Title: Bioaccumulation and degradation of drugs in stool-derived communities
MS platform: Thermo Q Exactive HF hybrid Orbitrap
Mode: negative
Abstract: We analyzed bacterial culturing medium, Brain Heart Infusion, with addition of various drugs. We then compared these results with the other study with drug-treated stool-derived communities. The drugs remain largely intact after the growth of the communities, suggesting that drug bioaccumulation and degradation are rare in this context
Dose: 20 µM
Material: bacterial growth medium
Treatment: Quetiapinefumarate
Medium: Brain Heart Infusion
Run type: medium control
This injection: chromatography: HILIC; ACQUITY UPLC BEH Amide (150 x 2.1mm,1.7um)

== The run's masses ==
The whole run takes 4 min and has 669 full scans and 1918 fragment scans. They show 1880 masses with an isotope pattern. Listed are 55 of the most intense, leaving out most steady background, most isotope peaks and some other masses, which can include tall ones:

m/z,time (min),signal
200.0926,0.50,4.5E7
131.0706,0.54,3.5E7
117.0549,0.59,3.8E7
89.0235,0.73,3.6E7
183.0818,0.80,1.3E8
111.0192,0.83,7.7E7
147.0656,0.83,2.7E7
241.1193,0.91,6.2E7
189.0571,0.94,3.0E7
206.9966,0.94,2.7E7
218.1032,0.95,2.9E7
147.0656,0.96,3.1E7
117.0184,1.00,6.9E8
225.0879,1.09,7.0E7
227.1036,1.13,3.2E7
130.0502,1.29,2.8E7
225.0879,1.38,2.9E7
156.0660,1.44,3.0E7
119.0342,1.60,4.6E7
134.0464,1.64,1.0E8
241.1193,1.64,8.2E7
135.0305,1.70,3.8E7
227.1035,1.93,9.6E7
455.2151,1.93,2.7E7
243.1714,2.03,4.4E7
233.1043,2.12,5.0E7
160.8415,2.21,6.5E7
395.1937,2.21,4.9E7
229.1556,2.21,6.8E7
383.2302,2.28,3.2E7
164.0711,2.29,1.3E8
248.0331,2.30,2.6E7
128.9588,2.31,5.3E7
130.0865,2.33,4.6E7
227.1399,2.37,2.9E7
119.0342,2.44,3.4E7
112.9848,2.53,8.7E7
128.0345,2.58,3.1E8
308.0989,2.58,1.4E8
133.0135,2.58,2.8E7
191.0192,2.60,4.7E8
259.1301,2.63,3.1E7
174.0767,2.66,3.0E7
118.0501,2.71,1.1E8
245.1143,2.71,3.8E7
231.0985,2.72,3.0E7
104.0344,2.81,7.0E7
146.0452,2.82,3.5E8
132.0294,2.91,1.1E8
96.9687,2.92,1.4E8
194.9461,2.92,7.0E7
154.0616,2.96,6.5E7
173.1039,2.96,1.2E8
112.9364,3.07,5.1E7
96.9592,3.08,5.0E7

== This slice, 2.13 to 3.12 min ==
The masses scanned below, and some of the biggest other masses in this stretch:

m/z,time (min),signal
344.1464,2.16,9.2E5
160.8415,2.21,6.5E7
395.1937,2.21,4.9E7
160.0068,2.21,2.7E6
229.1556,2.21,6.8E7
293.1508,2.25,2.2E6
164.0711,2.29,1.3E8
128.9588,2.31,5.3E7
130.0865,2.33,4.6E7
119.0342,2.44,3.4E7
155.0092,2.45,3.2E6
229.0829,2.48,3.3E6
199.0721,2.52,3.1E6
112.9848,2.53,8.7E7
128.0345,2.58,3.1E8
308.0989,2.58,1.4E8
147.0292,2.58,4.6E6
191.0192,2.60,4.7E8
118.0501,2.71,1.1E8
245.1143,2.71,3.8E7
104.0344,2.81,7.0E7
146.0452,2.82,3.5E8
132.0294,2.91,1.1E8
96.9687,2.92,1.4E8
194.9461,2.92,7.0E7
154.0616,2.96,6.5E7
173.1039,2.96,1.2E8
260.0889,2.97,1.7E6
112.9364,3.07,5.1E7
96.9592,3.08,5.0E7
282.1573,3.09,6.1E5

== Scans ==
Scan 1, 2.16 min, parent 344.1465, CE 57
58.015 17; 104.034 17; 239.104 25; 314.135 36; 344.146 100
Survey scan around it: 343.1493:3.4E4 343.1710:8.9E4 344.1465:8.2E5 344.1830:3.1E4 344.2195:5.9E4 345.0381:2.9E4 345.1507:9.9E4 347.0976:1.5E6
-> Ion formula C14H22N3O7-; adduct and structure open. Another ion of the same compound would help confirm this. Estimated probability 0.98.
Peak formulas, by exact mass: 344.146: C14H22N3O7- precursor; 314.135: C13H20N3O6- (loss of CH2O); 239.104: C11H15N2O4-; 104.034: C3H6NO3-

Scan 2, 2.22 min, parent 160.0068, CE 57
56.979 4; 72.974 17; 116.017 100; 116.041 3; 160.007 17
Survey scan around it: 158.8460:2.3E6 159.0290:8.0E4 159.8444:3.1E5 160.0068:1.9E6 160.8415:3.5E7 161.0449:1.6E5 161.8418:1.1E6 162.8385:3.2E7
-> Likely formula C5H7NO3S ([M-H]-, ion C5H6NO3S-). Estimated probability 0.99.
Peak formulas, by exact mass: 160.007: C5H6NO3S- precursor; 116.017: C4H6NOS- (loss of CO2); 72.974: C2HOS- (loss of C3H5NO2); 56.979: C2HS-
Ranked candidates for C5H7NO3S [M-H]-: 5-oxothiomorpholine-3-carboxylic acid, O=C1CSCC(C(=O)O)N1: 0.14; 3-sulfanylidenemorpholine-2-carboxylic acid, O=C(O)C1OCCNC1=S: 0.03; none of these: 0.83

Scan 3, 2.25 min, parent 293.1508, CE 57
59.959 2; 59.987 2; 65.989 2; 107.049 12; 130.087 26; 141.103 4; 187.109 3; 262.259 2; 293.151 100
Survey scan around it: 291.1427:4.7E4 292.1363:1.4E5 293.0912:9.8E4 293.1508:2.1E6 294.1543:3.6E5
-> Ion formula probably C15H21N2O4-. Estimated probability 0.76. Likely class: Carboxylic acids and derivatives.
Peak formulas, by exact mass: 293.151: C15H21N2O4- precursor; 187.109: C8H15N2O3-; 141.103: C7H13N2O-; 130.087: C6H12NO2-; 107.049: C7H7O-
Ranked candidates for C15H22N2O4 [M-H]-: H-Tyr-Leu-OH, CC(C)CC(NC(=O)C(N)Cc1ccc(O)cc1)C(=O)O: 0.12; H-Tyr-Ile-OH, CCC(C)C(NC(=O)C(N)Cc1ccc(O)cc1)C(=O)O: 0.06; none of these: 0.82

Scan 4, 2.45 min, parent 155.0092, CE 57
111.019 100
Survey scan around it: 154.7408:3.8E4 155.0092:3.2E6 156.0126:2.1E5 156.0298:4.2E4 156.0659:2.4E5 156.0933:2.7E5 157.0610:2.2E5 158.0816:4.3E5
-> Likely formula C5H4N2O4 ([M-H]-, ion C5H3N2O4-). Estimated probability 0.97.
Peak formulas, by exact mass: 111.019: C4H3N2O2- (loss of CO2)
Ranked candidates for C5H4N2O4 [M-H]-: Orotic acid, O=C(O)c1cc(O)nc(O)n1: 0.16; 2,4-dihydroxypyrimidine-5-carboxylic acid, O=C(O)c1c[nH]c(=O)[nH]c1=O: 0.04; 1H-pyrazole-3,5-dicarboxylic acid, O=C(O)c1cc(C(=O)O)[nH]n1: 0.03; none of these: 0.77

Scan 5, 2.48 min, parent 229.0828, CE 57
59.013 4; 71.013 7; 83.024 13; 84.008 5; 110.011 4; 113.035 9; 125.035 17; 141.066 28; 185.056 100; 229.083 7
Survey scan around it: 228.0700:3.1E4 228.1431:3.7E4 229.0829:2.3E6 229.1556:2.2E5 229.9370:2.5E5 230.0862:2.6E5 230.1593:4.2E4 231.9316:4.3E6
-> Likely formula C9H14N2O5 ([M-H]-, ion C9H13N2O5-). Estimated probability 0.99.
Peak formulas, by exact mass: 229.083: C9H13N2O5- precursor; 185.056: C7H9N2O4- (loss of C2H4O); 141.066: C6H9N2O2- (loss of C3H4O3); 125.035: C5H5N2O2-; 113.035: C4H5N2O2-; 84.008: C3H2NO2-; 83.024: C3H3N2O-; 71.013: C3H3O2-; 59.013: C2H3O2-
Ranked candidates for C9H14N2O5 [M-H]-: CC(O)C1NC(=O)C(CCC(=O)O)NC1=O (in silico): 0.22; none of these: 0.78

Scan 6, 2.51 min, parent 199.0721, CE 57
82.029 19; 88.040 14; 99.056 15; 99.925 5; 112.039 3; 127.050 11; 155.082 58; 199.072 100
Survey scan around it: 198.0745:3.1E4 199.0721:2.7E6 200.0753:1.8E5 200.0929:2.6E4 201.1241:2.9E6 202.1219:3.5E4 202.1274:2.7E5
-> Ion formula C8H11N2O4-; adduct and structure open. Estimated probability 1.00. Likely class: Carboxylic acids and derivatives.
Peak formulas, by exact mass: 199.072: C8H11N2O4- precursor; 155.082: C7H11N2O2- (loss of CO2); 127.050: C5H7N2O2- (loss of C3H4O2); 112.039: C5H6NO2- (loss of C3H5NO2); 99.056: C4H7N2O-; 88.040: C3H6NO2-; 82.029: C4H4NO-

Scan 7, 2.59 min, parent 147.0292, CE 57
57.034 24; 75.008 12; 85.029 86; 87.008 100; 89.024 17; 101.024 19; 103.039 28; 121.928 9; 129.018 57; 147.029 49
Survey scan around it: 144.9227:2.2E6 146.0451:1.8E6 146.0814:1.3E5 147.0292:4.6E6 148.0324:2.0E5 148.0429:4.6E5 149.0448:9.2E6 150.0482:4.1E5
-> [M-H]-, C5H8O5, CC(O)(CC(=O)O)C(=O)O, Citramalic acid [level 2]. (Fatty Acyls).
Peak formulas, by exact mass: 147.029: C5H7O5- precursor; 129.018: C5H5O4- (loss of H2O); 103.039: C4H7O3- (loss of CO2); 101.024: C4H5O3- (loss of CH2O2); 87.008: C3H3O3- (loss of C2H4O2); 85.029: C4H5O2- (loss of CH2O3); 57.034: C3H5O- (loss of C2H2O4)

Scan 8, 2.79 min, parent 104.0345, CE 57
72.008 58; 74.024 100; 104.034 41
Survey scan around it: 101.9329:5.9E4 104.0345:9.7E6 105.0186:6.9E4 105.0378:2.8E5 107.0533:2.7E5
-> Likely formula C3H7NO3 ([M-H]-, ion C3H6NO3-). Estimated probability 0.92.
Peak formulas, by exact mass: 104.034: C3H6NO3- precursor; 74.024: C2H4NO2- (loss of CH2O); 72.008: C2H2NO2- (loss of CH4O)
Ranked candidates for C3H7NO3 [M-H]-: SERINE, NC(CO)C(=O)O: 0.48; 2,3-dihydroxypropanamide, NC(=O)C(O)CO: 0.12; none of these: 0.40

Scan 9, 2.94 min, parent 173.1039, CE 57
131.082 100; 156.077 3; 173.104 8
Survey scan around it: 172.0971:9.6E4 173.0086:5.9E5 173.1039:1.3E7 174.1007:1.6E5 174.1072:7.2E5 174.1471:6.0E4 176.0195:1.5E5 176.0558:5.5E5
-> Best structure, with high confidence: Arginine, NC(N)=NCCCC(N)C(=O)O (C6H14N4O2, [M-H]-). Estimated probability 0.92. Likely class: Carboxylic acids and derivatives.
Peak formulas, by exact mass: 173.104: C6H13N4O2- precursor; 131.082: C5H11N2O2- (loss of CH2N2)
Ranked candidates for C6H14N4O2 [M-H]-: Arginine, NC(N)=NCCCC(N)C(=O)O: 0.92; none of these: 0.08

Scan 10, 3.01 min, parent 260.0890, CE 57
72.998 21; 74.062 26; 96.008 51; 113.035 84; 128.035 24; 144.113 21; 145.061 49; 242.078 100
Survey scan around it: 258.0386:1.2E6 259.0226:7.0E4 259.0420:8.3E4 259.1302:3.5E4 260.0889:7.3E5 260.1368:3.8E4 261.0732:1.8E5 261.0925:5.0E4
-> Likely formula C9H15N3O6 ([M-H]-, ion C9H14N3O6-). Estimated probability 0.98. Likely class: Carboxylic acids and derivatives.
Peak formulas, by exact mass: 242.078: C9H12N3O5- (loss of H2O); 145.061: C5H9N2O3-; 144.113: C6H14N3O-; 128.035: C5H6NO3-; 113.035: C4H5N2O2-; 96.008: C4H2NO2-; 74.062: C3H8NO-
Ranked candidates for C9H15N3O6 [M-H]-: aspartylglutamine, NC(=O)CCC(NC(=O)C(N)CC(=O)O)C(=O)O: 0.45; Asn-Glu, NC(=O)CC(N)C(=O)NC(CCC(=O)O)C(=O)O: 0.05; glu-asn, NC(=O)CC(NC(=O)C(N)CCC(=O)O)C(=O)O: 0.04; gamma-Glutamylasparagine, NC(=O)CC(NC(=O)CCC(N)C(=O)O)C(=O)O: 0.04; none of these: 0.42

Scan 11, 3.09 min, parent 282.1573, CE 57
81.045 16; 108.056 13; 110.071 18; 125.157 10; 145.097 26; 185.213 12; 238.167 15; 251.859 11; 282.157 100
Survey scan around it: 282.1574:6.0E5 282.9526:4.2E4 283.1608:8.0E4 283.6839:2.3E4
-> Likely formula C12H21N5O3 ([M-H]-, ion C12H20N5O3-). Estimated probability 0.95. Likely class: Carboxylic acids and derivatives.
Peak formulas, by exact mass: 282.157: C12H20N5O3- precursor; 238.167: C11H20N5O- (loss of CO2); 145.097: C6H13N2O2-; 110.071: C5H8N3-; 108.056: C5H6N3-; 81.045: C4H5N2-
Ranked candidates for C12H21N5O3 [M-H]-: Histidinyl-Lysine, NCCCCC(NC(=O)C(N)Cc1c[nH]cn1)C(=O)O: 0.18; lysylhistidine, NCCCCC(N)C(=O)NC(Cc1cnc[nH]1)C(=O)O: 0.04; none of these: 0.78

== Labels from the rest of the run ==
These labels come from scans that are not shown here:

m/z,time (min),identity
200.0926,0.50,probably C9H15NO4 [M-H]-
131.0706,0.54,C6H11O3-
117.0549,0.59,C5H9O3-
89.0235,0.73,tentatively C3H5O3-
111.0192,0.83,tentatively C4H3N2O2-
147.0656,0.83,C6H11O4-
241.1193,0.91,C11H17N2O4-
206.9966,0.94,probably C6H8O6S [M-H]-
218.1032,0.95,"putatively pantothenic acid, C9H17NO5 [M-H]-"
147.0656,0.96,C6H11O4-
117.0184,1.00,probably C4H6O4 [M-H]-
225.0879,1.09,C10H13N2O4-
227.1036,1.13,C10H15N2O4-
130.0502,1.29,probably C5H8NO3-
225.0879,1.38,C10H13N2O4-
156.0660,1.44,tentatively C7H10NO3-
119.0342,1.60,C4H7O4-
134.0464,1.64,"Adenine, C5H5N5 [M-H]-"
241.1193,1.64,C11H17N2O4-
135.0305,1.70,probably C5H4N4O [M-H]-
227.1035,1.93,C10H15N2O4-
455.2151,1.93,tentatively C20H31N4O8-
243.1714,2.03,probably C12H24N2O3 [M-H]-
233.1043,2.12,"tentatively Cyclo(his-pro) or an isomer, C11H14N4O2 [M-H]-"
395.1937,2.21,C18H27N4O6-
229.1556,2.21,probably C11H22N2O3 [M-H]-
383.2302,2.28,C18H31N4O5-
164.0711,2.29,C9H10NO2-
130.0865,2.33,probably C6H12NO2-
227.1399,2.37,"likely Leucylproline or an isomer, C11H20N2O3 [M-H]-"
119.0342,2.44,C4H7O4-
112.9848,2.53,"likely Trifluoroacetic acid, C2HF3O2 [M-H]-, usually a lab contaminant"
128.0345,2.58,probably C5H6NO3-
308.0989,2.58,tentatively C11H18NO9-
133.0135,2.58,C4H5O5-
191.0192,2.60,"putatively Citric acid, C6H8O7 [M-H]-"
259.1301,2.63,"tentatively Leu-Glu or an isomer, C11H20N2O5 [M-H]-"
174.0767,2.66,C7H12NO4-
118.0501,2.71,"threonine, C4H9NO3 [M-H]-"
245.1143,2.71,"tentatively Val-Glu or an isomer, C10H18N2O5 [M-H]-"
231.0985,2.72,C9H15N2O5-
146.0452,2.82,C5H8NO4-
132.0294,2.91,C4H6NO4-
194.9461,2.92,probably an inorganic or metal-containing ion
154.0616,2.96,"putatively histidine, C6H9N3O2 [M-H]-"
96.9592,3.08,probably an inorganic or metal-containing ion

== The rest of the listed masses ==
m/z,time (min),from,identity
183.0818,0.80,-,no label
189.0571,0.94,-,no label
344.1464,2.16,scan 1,probably C14H22N3O7-
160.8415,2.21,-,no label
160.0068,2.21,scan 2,probably C5H7NO3S [M-H]-
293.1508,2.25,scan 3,tentatively C15H21N2O4-
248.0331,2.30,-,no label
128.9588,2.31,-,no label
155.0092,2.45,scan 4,probably C5H4N2O4 [M-H]-
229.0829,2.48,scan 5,probably C9H14N2O5 [M-H]-
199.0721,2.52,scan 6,C8H11N2O4-
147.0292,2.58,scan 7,"putatively Citramalic acid, C5H8O5 [M-H]-"
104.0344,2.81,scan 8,probably C3H7NO3 [M-H]-
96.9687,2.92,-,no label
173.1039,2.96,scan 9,"Arginine, C6H14N4O2 [M-H]-"
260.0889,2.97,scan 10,probably C9H15N3O6 [M-H]-
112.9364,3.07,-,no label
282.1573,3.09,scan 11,probably C12H21N5O3 [M-H]-